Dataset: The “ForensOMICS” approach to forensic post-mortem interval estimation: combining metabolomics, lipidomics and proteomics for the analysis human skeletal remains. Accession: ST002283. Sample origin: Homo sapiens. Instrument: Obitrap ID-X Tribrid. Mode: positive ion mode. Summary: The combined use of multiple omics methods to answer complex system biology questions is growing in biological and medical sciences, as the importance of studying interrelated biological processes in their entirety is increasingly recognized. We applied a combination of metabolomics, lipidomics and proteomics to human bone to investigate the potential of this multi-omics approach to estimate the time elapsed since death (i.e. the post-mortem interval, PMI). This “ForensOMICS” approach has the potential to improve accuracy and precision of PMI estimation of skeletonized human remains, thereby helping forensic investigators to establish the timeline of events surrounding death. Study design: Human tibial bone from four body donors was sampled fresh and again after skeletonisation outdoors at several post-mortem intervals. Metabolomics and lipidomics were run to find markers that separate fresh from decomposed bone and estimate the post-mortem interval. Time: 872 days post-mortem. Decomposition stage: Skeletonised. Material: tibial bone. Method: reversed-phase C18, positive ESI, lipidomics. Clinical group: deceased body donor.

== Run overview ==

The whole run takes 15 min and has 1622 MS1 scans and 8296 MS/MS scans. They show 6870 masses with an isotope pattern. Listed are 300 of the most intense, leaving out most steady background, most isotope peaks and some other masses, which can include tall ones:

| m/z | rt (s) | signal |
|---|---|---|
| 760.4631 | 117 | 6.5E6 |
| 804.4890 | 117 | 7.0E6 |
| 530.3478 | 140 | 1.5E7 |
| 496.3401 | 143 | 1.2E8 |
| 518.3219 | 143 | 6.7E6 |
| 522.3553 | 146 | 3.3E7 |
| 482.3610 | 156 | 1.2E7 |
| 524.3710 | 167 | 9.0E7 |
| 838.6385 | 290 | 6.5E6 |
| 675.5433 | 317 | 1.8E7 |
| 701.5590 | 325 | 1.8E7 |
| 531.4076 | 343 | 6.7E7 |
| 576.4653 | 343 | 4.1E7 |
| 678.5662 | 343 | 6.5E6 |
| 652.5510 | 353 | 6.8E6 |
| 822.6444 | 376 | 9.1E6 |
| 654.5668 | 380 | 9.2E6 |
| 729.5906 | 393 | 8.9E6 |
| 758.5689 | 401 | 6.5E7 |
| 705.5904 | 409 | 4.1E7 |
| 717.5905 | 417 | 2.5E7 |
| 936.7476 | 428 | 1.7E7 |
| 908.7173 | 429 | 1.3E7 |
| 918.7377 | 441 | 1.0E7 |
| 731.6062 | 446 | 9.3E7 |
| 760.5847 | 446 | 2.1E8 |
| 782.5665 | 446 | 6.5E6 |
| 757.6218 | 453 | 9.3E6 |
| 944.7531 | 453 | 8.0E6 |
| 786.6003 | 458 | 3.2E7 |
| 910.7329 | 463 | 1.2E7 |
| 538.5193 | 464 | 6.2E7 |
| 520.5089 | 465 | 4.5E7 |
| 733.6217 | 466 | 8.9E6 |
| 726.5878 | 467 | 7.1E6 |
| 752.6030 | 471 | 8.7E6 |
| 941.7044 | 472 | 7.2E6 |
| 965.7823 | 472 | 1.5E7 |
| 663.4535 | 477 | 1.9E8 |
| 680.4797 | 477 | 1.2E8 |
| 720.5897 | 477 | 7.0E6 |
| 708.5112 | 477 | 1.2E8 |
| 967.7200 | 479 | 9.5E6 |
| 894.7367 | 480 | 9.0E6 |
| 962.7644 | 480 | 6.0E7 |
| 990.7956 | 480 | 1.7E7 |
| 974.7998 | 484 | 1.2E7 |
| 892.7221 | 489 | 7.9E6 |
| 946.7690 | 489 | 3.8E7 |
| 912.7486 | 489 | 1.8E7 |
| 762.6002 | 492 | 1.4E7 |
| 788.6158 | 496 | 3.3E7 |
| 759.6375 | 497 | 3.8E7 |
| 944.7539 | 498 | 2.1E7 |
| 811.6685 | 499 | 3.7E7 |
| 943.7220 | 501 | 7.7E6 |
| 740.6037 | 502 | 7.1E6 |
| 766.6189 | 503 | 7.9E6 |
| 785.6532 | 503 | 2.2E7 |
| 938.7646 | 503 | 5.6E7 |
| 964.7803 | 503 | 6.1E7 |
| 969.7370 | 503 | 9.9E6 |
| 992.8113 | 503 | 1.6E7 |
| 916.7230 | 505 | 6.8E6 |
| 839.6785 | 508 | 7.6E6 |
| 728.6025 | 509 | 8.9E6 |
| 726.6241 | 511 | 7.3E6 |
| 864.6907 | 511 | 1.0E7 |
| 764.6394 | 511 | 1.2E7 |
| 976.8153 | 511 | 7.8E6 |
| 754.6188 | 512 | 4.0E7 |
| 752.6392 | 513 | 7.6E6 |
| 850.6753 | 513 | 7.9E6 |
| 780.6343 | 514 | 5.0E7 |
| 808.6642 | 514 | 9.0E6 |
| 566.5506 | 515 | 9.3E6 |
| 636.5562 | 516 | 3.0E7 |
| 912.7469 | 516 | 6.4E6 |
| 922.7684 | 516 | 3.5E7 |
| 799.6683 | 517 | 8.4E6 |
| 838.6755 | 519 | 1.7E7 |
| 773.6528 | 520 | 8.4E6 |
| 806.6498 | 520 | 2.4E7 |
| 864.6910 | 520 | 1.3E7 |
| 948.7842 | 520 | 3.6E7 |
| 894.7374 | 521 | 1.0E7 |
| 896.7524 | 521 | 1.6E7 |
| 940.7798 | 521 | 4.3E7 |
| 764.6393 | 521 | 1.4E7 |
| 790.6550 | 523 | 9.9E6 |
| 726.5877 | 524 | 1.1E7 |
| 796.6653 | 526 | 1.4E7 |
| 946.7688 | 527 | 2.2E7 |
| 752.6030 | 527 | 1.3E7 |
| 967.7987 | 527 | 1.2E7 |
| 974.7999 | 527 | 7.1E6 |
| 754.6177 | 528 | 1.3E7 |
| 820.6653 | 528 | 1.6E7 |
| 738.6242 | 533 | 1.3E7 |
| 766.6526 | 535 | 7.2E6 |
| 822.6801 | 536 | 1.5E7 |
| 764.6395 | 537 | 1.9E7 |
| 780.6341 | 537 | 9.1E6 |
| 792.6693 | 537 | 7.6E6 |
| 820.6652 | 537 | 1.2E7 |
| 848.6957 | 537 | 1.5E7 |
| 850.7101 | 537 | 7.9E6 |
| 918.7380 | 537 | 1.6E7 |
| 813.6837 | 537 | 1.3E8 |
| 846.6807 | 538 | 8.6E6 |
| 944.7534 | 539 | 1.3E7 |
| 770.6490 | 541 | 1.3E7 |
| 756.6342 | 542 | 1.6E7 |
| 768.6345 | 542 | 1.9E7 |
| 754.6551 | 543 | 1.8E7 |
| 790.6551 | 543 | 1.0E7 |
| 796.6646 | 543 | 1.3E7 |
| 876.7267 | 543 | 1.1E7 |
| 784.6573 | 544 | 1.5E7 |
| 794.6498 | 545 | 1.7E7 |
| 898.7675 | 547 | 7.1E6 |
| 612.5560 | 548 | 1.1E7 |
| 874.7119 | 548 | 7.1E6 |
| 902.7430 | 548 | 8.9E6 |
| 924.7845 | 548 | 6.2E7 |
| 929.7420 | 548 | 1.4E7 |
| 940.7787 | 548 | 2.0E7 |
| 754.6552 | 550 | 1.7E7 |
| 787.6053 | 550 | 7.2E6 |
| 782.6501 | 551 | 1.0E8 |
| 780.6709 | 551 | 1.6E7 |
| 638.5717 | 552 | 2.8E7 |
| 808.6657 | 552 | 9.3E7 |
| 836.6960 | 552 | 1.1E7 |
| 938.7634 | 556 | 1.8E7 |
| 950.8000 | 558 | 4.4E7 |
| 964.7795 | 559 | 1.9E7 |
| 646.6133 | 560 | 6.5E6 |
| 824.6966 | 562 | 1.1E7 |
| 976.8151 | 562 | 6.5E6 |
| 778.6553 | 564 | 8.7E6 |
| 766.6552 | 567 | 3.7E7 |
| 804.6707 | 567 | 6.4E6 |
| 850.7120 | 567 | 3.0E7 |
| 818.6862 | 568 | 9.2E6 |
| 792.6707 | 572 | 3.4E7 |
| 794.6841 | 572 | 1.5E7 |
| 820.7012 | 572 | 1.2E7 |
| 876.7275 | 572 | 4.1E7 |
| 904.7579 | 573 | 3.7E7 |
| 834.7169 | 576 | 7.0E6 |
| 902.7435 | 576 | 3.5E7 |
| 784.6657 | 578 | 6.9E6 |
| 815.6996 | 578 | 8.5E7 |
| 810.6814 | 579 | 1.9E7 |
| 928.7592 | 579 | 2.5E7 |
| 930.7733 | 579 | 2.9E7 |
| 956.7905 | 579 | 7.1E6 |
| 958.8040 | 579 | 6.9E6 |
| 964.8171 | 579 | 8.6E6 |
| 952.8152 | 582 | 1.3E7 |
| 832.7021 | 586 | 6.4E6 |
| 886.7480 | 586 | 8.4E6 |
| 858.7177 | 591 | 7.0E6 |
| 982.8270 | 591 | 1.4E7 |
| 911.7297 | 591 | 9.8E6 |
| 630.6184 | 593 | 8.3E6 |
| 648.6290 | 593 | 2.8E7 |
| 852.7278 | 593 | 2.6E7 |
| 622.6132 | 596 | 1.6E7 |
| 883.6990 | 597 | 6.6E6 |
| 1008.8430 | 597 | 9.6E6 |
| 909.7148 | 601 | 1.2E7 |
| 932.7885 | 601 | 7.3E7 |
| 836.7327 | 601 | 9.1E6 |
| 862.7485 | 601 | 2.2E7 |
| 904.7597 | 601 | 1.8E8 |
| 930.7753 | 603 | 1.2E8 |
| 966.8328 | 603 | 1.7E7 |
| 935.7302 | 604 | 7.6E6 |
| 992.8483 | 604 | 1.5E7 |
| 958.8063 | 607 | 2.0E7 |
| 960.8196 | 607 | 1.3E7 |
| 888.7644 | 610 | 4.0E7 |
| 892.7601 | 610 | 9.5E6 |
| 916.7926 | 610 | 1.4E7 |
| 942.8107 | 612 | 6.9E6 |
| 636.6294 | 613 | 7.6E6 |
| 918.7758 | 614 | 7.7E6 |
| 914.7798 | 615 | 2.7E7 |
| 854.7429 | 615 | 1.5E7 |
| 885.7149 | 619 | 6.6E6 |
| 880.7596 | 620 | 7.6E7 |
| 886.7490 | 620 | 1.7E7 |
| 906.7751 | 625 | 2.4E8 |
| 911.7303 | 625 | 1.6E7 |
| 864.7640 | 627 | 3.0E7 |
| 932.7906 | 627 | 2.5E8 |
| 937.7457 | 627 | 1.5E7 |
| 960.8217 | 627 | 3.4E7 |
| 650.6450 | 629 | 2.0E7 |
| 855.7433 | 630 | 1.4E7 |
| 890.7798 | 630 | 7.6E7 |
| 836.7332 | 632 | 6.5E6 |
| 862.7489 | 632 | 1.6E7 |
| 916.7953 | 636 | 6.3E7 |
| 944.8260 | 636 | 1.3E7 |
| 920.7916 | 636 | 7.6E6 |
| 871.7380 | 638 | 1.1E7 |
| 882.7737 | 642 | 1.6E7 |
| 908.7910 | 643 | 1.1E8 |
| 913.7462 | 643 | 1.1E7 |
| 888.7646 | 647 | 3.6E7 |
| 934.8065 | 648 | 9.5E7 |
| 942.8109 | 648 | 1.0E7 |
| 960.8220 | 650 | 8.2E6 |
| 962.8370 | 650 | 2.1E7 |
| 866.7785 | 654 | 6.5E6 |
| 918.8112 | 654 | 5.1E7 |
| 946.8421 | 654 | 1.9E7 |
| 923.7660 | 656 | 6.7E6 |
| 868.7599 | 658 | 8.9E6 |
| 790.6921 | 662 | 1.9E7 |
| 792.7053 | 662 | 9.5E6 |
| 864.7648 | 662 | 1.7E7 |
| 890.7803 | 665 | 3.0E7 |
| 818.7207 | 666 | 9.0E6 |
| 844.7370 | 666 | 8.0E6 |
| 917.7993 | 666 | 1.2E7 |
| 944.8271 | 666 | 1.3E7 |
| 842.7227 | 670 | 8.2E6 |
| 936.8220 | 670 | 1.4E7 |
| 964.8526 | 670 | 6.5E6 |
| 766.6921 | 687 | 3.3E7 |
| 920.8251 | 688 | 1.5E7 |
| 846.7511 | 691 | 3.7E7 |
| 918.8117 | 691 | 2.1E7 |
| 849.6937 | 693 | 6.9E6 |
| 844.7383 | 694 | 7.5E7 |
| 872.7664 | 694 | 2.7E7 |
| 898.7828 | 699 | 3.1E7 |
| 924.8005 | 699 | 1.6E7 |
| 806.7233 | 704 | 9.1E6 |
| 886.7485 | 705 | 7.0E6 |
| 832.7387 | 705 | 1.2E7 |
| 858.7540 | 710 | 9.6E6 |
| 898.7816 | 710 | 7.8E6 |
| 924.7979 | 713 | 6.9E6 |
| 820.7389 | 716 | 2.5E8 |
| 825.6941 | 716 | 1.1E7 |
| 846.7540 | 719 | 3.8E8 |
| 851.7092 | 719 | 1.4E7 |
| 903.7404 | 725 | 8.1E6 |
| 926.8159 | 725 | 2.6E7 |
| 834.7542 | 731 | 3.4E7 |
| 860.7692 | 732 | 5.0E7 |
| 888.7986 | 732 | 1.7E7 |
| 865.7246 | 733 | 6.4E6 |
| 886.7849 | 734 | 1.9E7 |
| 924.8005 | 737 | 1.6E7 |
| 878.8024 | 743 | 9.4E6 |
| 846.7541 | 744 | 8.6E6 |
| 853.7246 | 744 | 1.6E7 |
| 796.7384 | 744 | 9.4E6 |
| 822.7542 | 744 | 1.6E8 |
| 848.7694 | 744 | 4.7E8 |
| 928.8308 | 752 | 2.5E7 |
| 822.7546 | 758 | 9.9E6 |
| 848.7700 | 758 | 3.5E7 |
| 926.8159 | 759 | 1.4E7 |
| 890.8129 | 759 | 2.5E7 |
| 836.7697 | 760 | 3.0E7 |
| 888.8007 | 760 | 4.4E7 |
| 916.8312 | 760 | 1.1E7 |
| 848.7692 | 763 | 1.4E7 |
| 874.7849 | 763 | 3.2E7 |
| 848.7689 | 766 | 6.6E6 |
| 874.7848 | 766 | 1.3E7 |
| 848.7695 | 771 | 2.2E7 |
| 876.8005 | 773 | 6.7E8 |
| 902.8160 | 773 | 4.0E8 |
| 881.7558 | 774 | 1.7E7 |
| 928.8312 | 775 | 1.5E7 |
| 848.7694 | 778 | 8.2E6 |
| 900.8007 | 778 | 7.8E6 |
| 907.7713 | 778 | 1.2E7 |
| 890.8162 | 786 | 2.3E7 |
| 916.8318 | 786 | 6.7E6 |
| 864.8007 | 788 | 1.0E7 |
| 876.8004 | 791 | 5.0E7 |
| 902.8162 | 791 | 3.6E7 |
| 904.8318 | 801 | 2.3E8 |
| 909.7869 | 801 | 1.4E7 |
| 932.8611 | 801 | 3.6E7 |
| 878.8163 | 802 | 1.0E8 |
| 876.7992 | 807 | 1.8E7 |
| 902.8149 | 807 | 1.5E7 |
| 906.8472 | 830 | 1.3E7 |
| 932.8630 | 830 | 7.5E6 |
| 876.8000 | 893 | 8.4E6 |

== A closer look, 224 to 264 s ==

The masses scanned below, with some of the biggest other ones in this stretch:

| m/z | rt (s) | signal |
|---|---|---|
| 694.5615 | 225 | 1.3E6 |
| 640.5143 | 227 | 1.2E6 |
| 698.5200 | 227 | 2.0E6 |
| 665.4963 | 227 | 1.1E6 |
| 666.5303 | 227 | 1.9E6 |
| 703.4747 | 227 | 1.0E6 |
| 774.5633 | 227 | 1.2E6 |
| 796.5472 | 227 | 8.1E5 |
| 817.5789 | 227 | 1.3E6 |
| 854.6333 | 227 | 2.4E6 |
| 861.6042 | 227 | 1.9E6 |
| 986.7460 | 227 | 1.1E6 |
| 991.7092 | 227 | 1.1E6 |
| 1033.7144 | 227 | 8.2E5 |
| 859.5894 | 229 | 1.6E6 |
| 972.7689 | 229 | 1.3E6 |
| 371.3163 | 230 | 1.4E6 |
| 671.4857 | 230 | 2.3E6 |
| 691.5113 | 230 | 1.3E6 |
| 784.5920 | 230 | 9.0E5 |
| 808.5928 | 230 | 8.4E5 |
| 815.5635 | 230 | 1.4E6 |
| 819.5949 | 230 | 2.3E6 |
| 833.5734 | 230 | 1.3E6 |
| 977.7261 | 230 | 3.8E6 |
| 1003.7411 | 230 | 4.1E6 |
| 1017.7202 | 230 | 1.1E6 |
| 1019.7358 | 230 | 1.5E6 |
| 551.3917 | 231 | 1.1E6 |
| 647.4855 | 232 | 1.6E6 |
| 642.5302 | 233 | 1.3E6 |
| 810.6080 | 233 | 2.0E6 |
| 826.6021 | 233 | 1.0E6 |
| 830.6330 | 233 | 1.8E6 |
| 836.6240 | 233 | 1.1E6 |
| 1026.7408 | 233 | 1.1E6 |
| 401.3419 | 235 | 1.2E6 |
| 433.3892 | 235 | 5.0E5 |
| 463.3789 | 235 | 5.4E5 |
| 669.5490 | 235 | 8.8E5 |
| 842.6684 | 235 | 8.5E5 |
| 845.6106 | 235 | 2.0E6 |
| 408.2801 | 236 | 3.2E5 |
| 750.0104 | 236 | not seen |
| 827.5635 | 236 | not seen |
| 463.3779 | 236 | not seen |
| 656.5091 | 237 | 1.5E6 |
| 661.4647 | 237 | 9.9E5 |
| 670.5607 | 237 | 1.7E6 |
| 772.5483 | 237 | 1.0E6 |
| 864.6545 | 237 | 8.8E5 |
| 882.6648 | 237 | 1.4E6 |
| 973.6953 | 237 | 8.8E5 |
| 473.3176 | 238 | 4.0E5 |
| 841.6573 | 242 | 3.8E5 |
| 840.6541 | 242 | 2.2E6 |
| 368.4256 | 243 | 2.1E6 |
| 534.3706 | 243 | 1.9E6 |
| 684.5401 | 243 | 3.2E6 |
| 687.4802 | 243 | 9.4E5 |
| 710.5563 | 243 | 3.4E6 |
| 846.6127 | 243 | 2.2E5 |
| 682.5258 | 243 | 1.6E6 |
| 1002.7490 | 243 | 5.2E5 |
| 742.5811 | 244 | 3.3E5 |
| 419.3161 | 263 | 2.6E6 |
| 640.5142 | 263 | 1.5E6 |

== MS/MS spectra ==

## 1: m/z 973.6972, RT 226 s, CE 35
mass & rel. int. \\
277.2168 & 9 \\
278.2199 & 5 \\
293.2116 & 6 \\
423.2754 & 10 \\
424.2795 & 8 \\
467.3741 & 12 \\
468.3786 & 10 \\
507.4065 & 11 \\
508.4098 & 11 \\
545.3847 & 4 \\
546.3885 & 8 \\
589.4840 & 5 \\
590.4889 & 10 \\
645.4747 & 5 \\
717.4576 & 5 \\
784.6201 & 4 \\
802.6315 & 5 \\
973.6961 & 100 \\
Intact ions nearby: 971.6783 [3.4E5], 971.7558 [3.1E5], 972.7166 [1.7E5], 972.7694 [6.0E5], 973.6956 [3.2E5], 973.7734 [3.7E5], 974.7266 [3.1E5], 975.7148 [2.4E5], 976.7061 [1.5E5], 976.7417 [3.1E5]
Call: Formula: undetermined. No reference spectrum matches. The spectrum may be mixed.

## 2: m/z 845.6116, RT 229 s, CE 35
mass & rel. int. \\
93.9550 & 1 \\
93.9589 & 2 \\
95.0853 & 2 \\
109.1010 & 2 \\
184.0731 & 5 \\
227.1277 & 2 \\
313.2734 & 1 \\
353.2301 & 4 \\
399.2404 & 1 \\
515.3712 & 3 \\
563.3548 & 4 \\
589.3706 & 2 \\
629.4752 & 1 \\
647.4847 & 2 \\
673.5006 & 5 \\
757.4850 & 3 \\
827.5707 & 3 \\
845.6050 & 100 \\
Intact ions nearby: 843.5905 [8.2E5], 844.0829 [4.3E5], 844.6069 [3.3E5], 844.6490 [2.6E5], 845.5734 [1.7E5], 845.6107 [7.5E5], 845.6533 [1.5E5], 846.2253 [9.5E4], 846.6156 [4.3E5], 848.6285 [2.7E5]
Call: By mass alone: 109.1010 C8H13+, 95.0853 C7H11+. Formula: undetermined. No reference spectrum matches.

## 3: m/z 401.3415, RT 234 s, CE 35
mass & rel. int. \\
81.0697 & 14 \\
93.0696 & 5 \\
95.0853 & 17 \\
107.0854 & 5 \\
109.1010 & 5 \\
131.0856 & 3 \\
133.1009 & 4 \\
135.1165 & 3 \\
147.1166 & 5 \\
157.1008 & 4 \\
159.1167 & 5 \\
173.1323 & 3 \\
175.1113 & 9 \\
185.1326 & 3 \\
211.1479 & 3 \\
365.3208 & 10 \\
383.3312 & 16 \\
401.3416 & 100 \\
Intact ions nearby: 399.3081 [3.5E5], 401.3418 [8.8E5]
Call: Likely 7-Oxocholesterol, CC(C)CCCC(C)C1CCC2C3C(=O)C=C4CC(O)CCC4(C)C3CCC12C or a close isomer (C27H44O2, [M+H]+). Class: Steroids and steroid derivatives.
Ranked candidates for C27H44O2 [M+H]+: 7-Oxocholesterol, CC(C)CCCC(C)C1CCC2C3C(=O)C=C4CC(O)CCC4(C)C3CCC12C (44%) | CC(C)CCCC(C)C1CCC2C3C(=O)C4OC45CCCCC5(C)C3CCC12C (6%) | 7-Dehydrocholesterol 5,6-oxide, CC(C)CCCC(C)C1CCC2C3=CC4OC45CC(O)CCC5(C)C3CCC21C (4%) | not listed (46%)
Peak assignments: m/z 81.0697 C6H9+ | m/z 93.0696 C7H9+ | m/z 95.0853 C7H11+ | m/z 107.0854 C8H11+ | m/z 109.1010 C8H13+ | m/z 131.0856 C10H11+ | m/z 147.1166 C11H15+ | m/z 157.1008 C12H13+ | m/z 159.1167 C12H15+ | m/z 173.1323 C13H17+ | m/z 175.1113 C12H15O+ | m/z 185.1326 C14H17+ | m/z 211.1479 C16H19+ | m/z 365.3208 C27H41+ (loss of 2 H2O) | m/z 383.3312 C27H43O+ (loss of H2O) | m/z 401.3416 precursor

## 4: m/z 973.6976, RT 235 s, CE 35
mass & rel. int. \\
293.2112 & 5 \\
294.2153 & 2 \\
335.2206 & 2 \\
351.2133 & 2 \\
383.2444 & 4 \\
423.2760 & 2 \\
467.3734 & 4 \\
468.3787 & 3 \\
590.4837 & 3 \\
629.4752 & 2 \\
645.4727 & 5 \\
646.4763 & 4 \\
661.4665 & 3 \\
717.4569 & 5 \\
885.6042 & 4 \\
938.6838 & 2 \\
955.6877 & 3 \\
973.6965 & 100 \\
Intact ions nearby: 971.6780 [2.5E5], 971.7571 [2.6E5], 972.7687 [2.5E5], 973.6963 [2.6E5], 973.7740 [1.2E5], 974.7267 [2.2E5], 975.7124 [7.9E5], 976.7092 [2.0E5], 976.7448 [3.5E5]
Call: Neutral losses: H2O to 955.6877. Formula: undetermined. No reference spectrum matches.

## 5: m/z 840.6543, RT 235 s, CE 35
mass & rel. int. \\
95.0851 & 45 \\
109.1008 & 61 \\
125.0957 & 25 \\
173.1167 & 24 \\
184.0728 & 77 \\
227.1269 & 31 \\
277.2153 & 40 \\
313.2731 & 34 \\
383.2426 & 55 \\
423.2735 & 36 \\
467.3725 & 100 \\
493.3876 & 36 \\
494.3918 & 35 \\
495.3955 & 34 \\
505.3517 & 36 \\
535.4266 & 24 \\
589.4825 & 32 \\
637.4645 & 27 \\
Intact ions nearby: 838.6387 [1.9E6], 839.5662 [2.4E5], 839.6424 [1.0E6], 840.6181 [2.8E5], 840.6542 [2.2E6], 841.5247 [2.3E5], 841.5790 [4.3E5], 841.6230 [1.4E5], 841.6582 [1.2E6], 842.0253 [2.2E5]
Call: By mass alone: 109.1008 C8H13+, 95.0851 C7H11+. Formula: undetermined. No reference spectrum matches.

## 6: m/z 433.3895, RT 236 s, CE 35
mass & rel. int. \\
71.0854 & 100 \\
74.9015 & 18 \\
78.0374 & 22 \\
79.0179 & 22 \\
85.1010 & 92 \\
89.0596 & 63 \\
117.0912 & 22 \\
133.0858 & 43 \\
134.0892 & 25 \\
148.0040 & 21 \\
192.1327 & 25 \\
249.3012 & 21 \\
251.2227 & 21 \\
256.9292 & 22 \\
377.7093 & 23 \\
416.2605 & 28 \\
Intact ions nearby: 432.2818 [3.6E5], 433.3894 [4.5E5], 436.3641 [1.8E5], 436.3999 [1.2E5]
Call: Ion formula probably C25H53O5+. This scan alone may not settle the call.
Ranked candidates for C25H52O5 [M+H]+: 2-[2-[2-(2-heptadecoxyethoxy)ethoxy]ethoxy]ethanol, CCCCCCCCCCCCCCCCCOCCOCCOCCOCCO (11%) | 1-[2-[2-[2-(2-pentoxyethoxy)ethoxy]ethoxy]ethoxy]dodecane, CCCCCCCCCCCCOCCOCCOCCOCCOCCCCC (4%) | not listed (85%)
Peak assignments: m/z 71.0854 C5H11+ | m/z 79.0179 C5H3O+ | m/z 85.1010 C6H13+ | m/z 117.0912 C6H13O2+

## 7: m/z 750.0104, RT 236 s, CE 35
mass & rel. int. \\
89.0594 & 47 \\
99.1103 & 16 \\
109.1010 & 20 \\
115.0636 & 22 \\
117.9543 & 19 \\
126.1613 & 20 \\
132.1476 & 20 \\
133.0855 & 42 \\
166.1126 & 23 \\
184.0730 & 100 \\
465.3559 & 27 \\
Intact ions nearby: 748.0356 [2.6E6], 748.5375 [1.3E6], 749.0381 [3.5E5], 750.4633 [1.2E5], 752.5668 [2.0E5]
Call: By mass alone: 109.1010 C8H13+, 89.0594 C4H9O2+. Formula: undetermined. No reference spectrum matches.

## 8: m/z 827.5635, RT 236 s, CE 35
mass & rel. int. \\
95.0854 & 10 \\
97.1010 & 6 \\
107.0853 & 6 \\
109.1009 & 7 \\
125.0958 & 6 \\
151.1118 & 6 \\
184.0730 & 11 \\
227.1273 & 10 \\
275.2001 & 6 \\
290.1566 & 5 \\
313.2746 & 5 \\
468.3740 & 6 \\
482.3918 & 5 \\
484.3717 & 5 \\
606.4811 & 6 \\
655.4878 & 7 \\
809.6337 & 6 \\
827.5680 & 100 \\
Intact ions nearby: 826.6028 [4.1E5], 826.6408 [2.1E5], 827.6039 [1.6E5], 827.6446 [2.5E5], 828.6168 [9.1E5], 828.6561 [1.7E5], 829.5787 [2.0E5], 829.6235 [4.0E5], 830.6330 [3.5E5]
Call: By mass alone: 151.1118 C10H15O+, 125.0958 C8H13O+, 109.1009 C8H13+, 107.0853 C8H11+, 97.1010 C7H13+, 95.0854 C7H11+. Formula: undetermined. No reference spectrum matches.

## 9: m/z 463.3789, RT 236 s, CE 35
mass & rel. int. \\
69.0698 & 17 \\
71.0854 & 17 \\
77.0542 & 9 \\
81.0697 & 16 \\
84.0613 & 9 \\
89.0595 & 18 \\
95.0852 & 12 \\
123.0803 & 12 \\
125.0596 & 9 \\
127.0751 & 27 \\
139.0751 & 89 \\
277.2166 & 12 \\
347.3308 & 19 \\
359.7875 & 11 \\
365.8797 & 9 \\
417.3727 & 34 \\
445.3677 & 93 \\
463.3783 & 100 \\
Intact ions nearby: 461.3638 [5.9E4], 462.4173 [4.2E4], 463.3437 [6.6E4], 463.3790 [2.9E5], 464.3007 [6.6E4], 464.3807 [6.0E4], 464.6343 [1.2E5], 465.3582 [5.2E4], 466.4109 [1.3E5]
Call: Ion formula probably C29H51O4+.
Ranked candidates for C29H50O4 [M+H]+: Alpha-Tocospiro A, CC(=O)C1(O)C(C)=C(C)C(=O)C12CCC(C)(CCCC(C)CCCC(C)CCCC(C)C)O2 (24%) | CC(=O)C12OC(C)(CCCC(C)CCCC(C)CCCC(C)C)CCC1(O)C(=O)C(C)=C2C (7%) | CC1=C(C)C(=O)C2(C)OC(C)(CCCC(C)CCCC(C)CCCC(C)C)CCC2(O)C1=O (5%) | CC1=C(C)C(=O)C2(CCC(C)(O)CCCC(C)CCCC(C)CCCC(C)C)OC2(C)C1=O (5%) | CC1=C(C)C(=O)C2(CCC(C)(CCCC(C)CCCC(C)CCCC(C)C)O2)C(C)(O)C1=O (5%) | not listed (54%)
Peak assignments: m/z 69.0698 C5H9+ | m/z 71.0854 C5H11+ | m/z 81.0697 C6H9+ | m/z 95.0852 C7H11+ | m/z 123.0803 C8H11O+ | m/z 125.0596 C7H9O2+ | m/z 127.0751 C7H11O2+ | m/z 139.0751 C8H11O2+ | m/z 277.2166 C18H29O2+ (loss of C11H22O2) | m/z 347.3308 C24H43O+ (loss of C5H8O3) | m/z 417.3727 C28H49O2+ (loss of CH2O2) | m/z 445.3677 C29H49O3+ (loss of H2O) | m/z 463.3783 precursor

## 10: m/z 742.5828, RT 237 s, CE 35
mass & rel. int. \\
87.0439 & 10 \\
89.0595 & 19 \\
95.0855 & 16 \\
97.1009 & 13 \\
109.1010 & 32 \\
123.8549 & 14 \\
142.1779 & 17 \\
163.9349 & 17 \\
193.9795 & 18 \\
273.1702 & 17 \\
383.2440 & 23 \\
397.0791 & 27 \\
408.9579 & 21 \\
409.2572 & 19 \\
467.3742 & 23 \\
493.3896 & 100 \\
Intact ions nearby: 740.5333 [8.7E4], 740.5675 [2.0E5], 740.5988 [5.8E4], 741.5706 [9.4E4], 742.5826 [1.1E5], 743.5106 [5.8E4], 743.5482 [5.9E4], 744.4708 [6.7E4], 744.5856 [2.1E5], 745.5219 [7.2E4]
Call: Ranked ion formulas (unconfirmed): C42H80NO9+ 0.62. If right, neutral C42H79NO9, [M+H]+. Assuming C42H80NO9+: fragments: 493.3896 C30H53O5+, 467.3742 C28H51O5+, 273.1702 C14H25O5+, 109.1010 C8H13+, 97.1009 C7H13+, 95.0855 C7H11+, 87.0439 C4H7O2+. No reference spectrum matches.

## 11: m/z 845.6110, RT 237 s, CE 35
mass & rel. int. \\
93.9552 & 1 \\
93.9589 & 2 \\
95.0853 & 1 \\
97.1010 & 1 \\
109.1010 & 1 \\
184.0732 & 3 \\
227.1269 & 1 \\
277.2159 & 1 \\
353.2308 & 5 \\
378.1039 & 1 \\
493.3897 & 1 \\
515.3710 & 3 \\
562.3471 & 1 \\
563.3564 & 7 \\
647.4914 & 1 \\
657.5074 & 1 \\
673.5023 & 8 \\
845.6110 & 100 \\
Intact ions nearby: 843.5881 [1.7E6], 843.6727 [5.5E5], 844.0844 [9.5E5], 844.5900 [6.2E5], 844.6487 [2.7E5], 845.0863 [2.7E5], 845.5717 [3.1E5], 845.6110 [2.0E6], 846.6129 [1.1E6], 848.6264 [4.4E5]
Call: By mass alone: 109.1010 C8H13+, 97.1010 C7H13+, 95.0853 C7H11+. Formula: undetermined. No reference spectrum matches.

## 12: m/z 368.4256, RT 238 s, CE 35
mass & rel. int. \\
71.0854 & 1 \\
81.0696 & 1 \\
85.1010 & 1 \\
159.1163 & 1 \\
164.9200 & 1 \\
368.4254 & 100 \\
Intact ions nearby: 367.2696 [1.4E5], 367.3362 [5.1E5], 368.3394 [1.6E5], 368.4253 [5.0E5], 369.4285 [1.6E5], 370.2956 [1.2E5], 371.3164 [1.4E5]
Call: Ion formula probably C25H54N+.

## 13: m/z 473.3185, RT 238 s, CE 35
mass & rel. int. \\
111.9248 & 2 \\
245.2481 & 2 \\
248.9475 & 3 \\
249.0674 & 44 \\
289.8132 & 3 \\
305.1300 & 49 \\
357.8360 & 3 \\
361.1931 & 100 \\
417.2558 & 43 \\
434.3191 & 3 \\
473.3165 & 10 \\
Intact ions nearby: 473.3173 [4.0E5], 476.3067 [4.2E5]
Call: C29H46O3P+; most likely C29H45O3P as [M+H]+. No structure assigned. Class: Benzene and substituted derivatives.
Ranked candidates for C29H45O3P [M+H]+: CC(C)(C)c1ccc(OP(C)(=O)Oc2ccc(C(C)(C)C)cc2C(C)(C)C)c(C(C)(C)C)c1 (25%) | bis(2,4-ditert-butylphenyl) methyl phosphite, COP(Oc1ccc(C(C)(C)C)cc1C(C)(C)C)Oc1ccc(C(C)(C)C)cc1C(C)(C)C (14%) | Cc1cc(C(C)(C)C)c(OP(O)Oc2ccc(C(C)(C)C)cc2C(C)(C)C)c(C(C)(C)C)c1 (11%) | not listed (50%)
Peak assignments: m/z 249.0674 C13H14O3P+ | m/z 305.1300 C17H22O3P+ (loss of C12H24) | m/z 361.1931 C21H30O3P+ (loss of C8H16) | m/z 417.2558 C25H38O3P+ (loss of C4H8) | m/z 473.3165 precursor

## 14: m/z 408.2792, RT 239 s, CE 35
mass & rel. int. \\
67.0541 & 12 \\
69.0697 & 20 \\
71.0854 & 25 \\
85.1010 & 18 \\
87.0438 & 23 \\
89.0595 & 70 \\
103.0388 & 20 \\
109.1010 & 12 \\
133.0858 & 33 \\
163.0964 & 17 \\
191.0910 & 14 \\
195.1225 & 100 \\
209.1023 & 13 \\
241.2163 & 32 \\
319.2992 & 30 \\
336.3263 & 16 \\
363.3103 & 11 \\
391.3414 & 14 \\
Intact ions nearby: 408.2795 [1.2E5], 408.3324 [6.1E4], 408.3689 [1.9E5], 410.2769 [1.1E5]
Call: By mass alone: 109.1010 C8H13+, 103.0388 C4H7O3+, 89.0595 C4H9O2+, 87.0438 C4H7O2+, 85.1010 C6H13+, 71.0854 C5H11+, 69.0697 C5H9+, 67.0541 C5H7+. Formula: undetermined. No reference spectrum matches. The spectrum may be mixed.

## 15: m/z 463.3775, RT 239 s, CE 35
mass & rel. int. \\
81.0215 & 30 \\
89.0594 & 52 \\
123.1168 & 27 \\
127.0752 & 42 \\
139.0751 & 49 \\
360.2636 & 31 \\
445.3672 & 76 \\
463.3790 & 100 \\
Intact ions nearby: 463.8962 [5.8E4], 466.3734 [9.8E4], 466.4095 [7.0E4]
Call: Ion formula probably C29H51O4+.
Ranked candidates for C29H50O4 [M+H]+: 3-docosyl-2-hydroxy-5-methoxycyclohexa-2,5-diene-1,4-dione, CCCCCCCCCCCCCCCCCCCCCCC1=C(O)C(=O)C=C(OC)C1=O (16%) | 2-[2-(hydroxymethoxy)phenyl]docosanoic acid, CCCCCCCCCCCCCCCCCCCCC(C(=O)O)c1ccccc1OCO (5%) | Alpha-Tocospiro A, CC(=O)C1(O)C(C)=C(C)C(=O)C12CCC(C)(CCCC(C)CCCC(C)CCCC(C)C)O2 (4%) | not listed (75%)
Peak assignments: m/z 123.1168 C9H15+ | m/z 127.0752 C7H11O2+ | m/z 139.0751 C8H11O2+ | m/z 360.2636 C23H36O3+• | m/z 445.3672 C29H49O3+ (loss of H2O) | m/z 463.3790 precursor

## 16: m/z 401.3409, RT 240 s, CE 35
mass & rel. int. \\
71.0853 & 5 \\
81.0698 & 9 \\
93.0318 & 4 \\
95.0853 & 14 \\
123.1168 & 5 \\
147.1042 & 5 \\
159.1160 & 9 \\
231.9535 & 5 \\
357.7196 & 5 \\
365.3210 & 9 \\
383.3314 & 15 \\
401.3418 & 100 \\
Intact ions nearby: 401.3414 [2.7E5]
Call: Ion formula C27H45O2+; adduct and structure open. Class: Steroids and steroid derivatives.
Peak assignments: m/z 71.0853 C5H11+ | m/z 81.0698 C6H9+ | m/z 95.0853 C7H11+ | m/z 123.1168 C9H15+ | m/z 159.1160 C12H15+ | m/z 365.3210 C27H41+ (loss of 2 H2O) | m/z 383.3314 C27H43O+ (loss of H2O) | m/z 401.3418 precursor

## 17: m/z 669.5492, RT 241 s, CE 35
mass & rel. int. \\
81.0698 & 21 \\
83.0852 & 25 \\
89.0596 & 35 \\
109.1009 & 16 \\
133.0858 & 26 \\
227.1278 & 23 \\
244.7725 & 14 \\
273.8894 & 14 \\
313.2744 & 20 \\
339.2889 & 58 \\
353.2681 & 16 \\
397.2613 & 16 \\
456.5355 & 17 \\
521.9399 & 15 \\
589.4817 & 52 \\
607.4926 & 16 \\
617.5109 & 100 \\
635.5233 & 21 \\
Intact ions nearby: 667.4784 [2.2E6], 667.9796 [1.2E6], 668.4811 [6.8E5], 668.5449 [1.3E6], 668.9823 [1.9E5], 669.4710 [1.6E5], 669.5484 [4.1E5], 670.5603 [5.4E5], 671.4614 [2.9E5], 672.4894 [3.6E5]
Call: Ion formula probably C39H74NO7+. What was isolated is the M+1 isotope of that ion.

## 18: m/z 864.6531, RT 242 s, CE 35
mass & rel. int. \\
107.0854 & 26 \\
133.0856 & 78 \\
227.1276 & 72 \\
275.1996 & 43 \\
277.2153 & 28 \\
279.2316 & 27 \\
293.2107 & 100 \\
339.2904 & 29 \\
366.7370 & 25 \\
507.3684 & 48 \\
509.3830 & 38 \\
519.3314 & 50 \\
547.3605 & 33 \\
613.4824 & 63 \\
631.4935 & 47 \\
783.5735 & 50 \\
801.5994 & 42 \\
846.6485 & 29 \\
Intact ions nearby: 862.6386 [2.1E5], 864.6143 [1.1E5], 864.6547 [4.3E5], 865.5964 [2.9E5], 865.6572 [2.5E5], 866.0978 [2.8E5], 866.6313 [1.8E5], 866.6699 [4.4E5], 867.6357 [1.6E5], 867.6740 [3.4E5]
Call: By mass alone: 107.0854 C8H11+. Formula: undetermined. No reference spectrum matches.

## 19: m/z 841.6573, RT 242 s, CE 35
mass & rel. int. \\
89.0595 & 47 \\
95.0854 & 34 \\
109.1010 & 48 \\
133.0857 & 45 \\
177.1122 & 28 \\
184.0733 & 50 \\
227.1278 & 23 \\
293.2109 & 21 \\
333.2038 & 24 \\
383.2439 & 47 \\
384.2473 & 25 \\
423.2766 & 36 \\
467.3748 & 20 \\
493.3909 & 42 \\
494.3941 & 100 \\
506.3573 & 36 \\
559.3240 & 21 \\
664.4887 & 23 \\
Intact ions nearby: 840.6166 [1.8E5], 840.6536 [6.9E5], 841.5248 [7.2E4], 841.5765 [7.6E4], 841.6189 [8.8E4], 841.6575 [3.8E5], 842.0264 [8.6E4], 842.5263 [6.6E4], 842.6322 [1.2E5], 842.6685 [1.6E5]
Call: By mass alone: 109.1010 C8H13+, 95.0854 C7H11+, 89.0595 C4H9O2+. Formula: undetermined. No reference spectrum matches.

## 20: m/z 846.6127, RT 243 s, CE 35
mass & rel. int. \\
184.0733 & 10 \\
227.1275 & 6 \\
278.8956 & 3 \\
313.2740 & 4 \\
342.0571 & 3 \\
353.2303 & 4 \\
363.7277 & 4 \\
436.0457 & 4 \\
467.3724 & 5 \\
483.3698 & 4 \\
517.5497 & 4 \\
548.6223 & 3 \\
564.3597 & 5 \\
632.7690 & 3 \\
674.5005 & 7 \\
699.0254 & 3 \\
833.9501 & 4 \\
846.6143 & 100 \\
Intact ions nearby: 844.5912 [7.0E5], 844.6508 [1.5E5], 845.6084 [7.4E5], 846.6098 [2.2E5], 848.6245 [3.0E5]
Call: Formula: undetermined. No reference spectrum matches.

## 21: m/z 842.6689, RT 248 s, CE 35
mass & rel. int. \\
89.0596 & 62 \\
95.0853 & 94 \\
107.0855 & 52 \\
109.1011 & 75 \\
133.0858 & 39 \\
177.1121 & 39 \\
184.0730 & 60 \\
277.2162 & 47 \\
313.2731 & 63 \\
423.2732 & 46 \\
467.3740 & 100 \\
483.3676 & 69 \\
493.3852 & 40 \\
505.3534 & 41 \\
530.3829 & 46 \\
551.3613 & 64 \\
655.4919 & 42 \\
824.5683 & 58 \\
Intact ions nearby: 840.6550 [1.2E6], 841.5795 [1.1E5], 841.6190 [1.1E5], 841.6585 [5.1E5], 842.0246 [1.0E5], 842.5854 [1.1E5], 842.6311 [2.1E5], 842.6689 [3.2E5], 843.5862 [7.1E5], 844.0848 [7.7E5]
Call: By mass alone: 109.1011 C8H13+, 107.0855 C8H11+, 95.0853 C7H11+, 89.0596 C4H9O2+. Formula: undetermined. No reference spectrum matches. The spectrum may be mixed.

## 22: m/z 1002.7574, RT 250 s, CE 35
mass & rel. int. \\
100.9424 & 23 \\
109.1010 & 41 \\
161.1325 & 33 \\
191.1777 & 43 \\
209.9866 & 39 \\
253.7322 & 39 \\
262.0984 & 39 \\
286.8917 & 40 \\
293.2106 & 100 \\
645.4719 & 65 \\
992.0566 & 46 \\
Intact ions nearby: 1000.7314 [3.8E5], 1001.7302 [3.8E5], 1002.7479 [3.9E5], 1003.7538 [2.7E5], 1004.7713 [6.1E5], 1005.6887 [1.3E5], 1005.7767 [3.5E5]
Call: By mass alone: 161.1325 C12H17+, 109.1010 C8H13+. Formula: undetermined. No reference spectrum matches.

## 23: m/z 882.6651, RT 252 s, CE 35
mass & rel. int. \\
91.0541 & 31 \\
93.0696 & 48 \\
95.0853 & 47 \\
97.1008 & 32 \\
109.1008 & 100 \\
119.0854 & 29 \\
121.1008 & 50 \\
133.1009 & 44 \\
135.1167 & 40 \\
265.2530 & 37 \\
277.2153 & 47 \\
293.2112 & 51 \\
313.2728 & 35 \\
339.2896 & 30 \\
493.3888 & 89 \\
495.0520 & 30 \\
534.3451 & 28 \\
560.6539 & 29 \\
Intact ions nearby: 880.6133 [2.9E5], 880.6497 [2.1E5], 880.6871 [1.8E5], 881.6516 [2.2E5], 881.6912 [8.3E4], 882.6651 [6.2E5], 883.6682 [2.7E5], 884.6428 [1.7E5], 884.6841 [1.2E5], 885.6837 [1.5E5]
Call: By mass alone: 119.0854 C9H11+, 109.1008 C8H13+, 97.1008 C7H13+, 95.0853 C7H11+, 93.0696 C7H9+, 91.0541 C7H7+. Formula: undetermined. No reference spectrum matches.

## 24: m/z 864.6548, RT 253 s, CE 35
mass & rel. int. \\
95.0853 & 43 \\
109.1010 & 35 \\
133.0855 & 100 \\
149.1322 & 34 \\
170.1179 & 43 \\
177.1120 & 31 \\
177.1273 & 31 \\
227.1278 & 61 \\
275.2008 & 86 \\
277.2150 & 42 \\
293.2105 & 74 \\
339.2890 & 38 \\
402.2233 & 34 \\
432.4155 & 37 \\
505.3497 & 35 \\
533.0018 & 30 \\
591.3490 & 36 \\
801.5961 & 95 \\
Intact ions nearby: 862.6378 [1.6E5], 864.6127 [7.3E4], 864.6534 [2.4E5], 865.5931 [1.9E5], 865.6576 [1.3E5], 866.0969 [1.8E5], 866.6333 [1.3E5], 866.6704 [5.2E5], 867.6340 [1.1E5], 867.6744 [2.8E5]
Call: By mass alone: 170.1179 C9H16NO2+, 149.1322 C11H17+, 109.1010 C8H13+, 95.0853 C7H11+. Formula: undetermined. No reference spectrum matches.

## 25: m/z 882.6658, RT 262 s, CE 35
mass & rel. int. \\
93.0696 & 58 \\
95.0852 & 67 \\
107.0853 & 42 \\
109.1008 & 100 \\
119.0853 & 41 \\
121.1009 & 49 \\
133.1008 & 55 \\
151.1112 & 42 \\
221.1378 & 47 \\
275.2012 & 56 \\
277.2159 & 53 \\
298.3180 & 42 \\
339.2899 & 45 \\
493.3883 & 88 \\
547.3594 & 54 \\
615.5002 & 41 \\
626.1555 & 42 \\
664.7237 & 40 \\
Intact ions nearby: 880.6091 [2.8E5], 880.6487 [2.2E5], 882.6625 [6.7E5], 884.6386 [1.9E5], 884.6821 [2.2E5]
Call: By mass alone: 119.0853 C9H11+, 109.1008 C8H13+, 107.0853 C8H11+, 95.0852 C7H11+, 93.0696 C7H9+. Formula: undetermined. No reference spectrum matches.

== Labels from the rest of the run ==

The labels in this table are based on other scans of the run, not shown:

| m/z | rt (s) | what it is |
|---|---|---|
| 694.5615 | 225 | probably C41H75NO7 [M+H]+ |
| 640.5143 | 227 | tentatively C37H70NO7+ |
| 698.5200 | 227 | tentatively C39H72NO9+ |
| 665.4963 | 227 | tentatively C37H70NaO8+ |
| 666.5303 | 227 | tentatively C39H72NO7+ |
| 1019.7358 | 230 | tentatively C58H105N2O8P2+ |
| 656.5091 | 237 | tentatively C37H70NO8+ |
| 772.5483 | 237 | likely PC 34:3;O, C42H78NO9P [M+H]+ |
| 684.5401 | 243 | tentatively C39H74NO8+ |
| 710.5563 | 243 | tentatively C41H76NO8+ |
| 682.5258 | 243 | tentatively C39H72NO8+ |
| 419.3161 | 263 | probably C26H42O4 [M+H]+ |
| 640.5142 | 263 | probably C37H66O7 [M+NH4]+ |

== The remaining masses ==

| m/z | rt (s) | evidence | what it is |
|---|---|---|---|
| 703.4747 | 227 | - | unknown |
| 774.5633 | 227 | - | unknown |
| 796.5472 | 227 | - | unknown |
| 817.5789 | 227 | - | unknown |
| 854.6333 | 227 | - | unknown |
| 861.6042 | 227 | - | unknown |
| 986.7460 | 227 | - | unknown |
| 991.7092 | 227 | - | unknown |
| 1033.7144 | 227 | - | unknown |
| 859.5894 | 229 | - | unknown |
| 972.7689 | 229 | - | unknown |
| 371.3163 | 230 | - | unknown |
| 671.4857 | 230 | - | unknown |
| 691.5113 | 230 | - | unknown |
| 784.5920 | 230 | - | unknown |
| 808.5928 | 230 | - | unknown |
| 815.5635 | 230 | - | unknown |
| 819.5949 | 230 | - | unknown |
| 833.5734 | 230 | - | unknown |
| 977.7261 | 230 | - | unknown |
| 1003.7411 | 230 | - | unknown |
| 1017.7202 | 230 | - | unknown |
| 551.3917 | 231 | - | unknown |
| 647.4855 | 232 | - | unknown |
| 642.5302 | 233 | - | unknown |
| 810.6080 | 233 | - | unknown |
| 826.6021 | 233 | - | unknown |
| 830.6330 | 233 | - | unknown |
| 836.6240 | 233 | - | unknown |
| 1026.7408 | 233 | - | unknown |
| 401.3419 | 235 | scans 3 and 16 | likely 7-Oxocholesterol or an isomer, C27H44O2 [M+H]+ |
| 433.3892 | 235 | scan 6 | tentatively C25H53O5+ |
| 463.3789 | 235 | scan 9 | tentatively C29H51O4+ |
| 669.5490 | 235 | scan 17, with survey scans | probably an isotope peak of 668.5456 |
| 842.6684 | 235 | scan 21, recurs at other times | unknown (perhaps background, or a peak's tail) |
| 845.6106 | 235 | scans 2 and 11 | unknown |
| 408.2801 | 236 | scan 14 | unknown |
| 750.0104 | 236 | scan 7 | unknown |
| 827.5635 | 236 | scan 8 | unknown |
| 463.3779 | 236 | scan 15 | tentatively C29H51O4+ (not in the survey scan, so doubtful) |
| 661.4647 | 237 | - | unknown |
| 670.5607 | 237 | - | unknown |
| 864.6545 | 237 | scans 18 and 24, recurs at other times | unknown (perhaps background, or a peak's tail) |
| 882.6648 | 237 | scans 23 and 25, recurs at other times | unknown (perhaps background, or a peak's tail) |
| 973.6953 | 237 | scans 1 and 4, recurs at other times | unknown (perhaps background, or a peak's tail) |
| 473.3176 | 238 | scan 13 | probably C29H45O3P [M+H]+ |
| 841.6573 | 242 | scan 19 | unknown |
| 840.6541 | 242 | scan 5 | unknown |
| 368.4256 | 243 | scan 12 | tentatively C25H54N+ |
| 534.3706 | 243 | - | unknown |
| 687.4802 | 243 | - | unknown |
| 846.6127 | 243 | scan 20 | unknown |
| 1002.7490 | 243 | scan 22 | unknown |
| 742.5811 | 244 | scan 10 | unknown |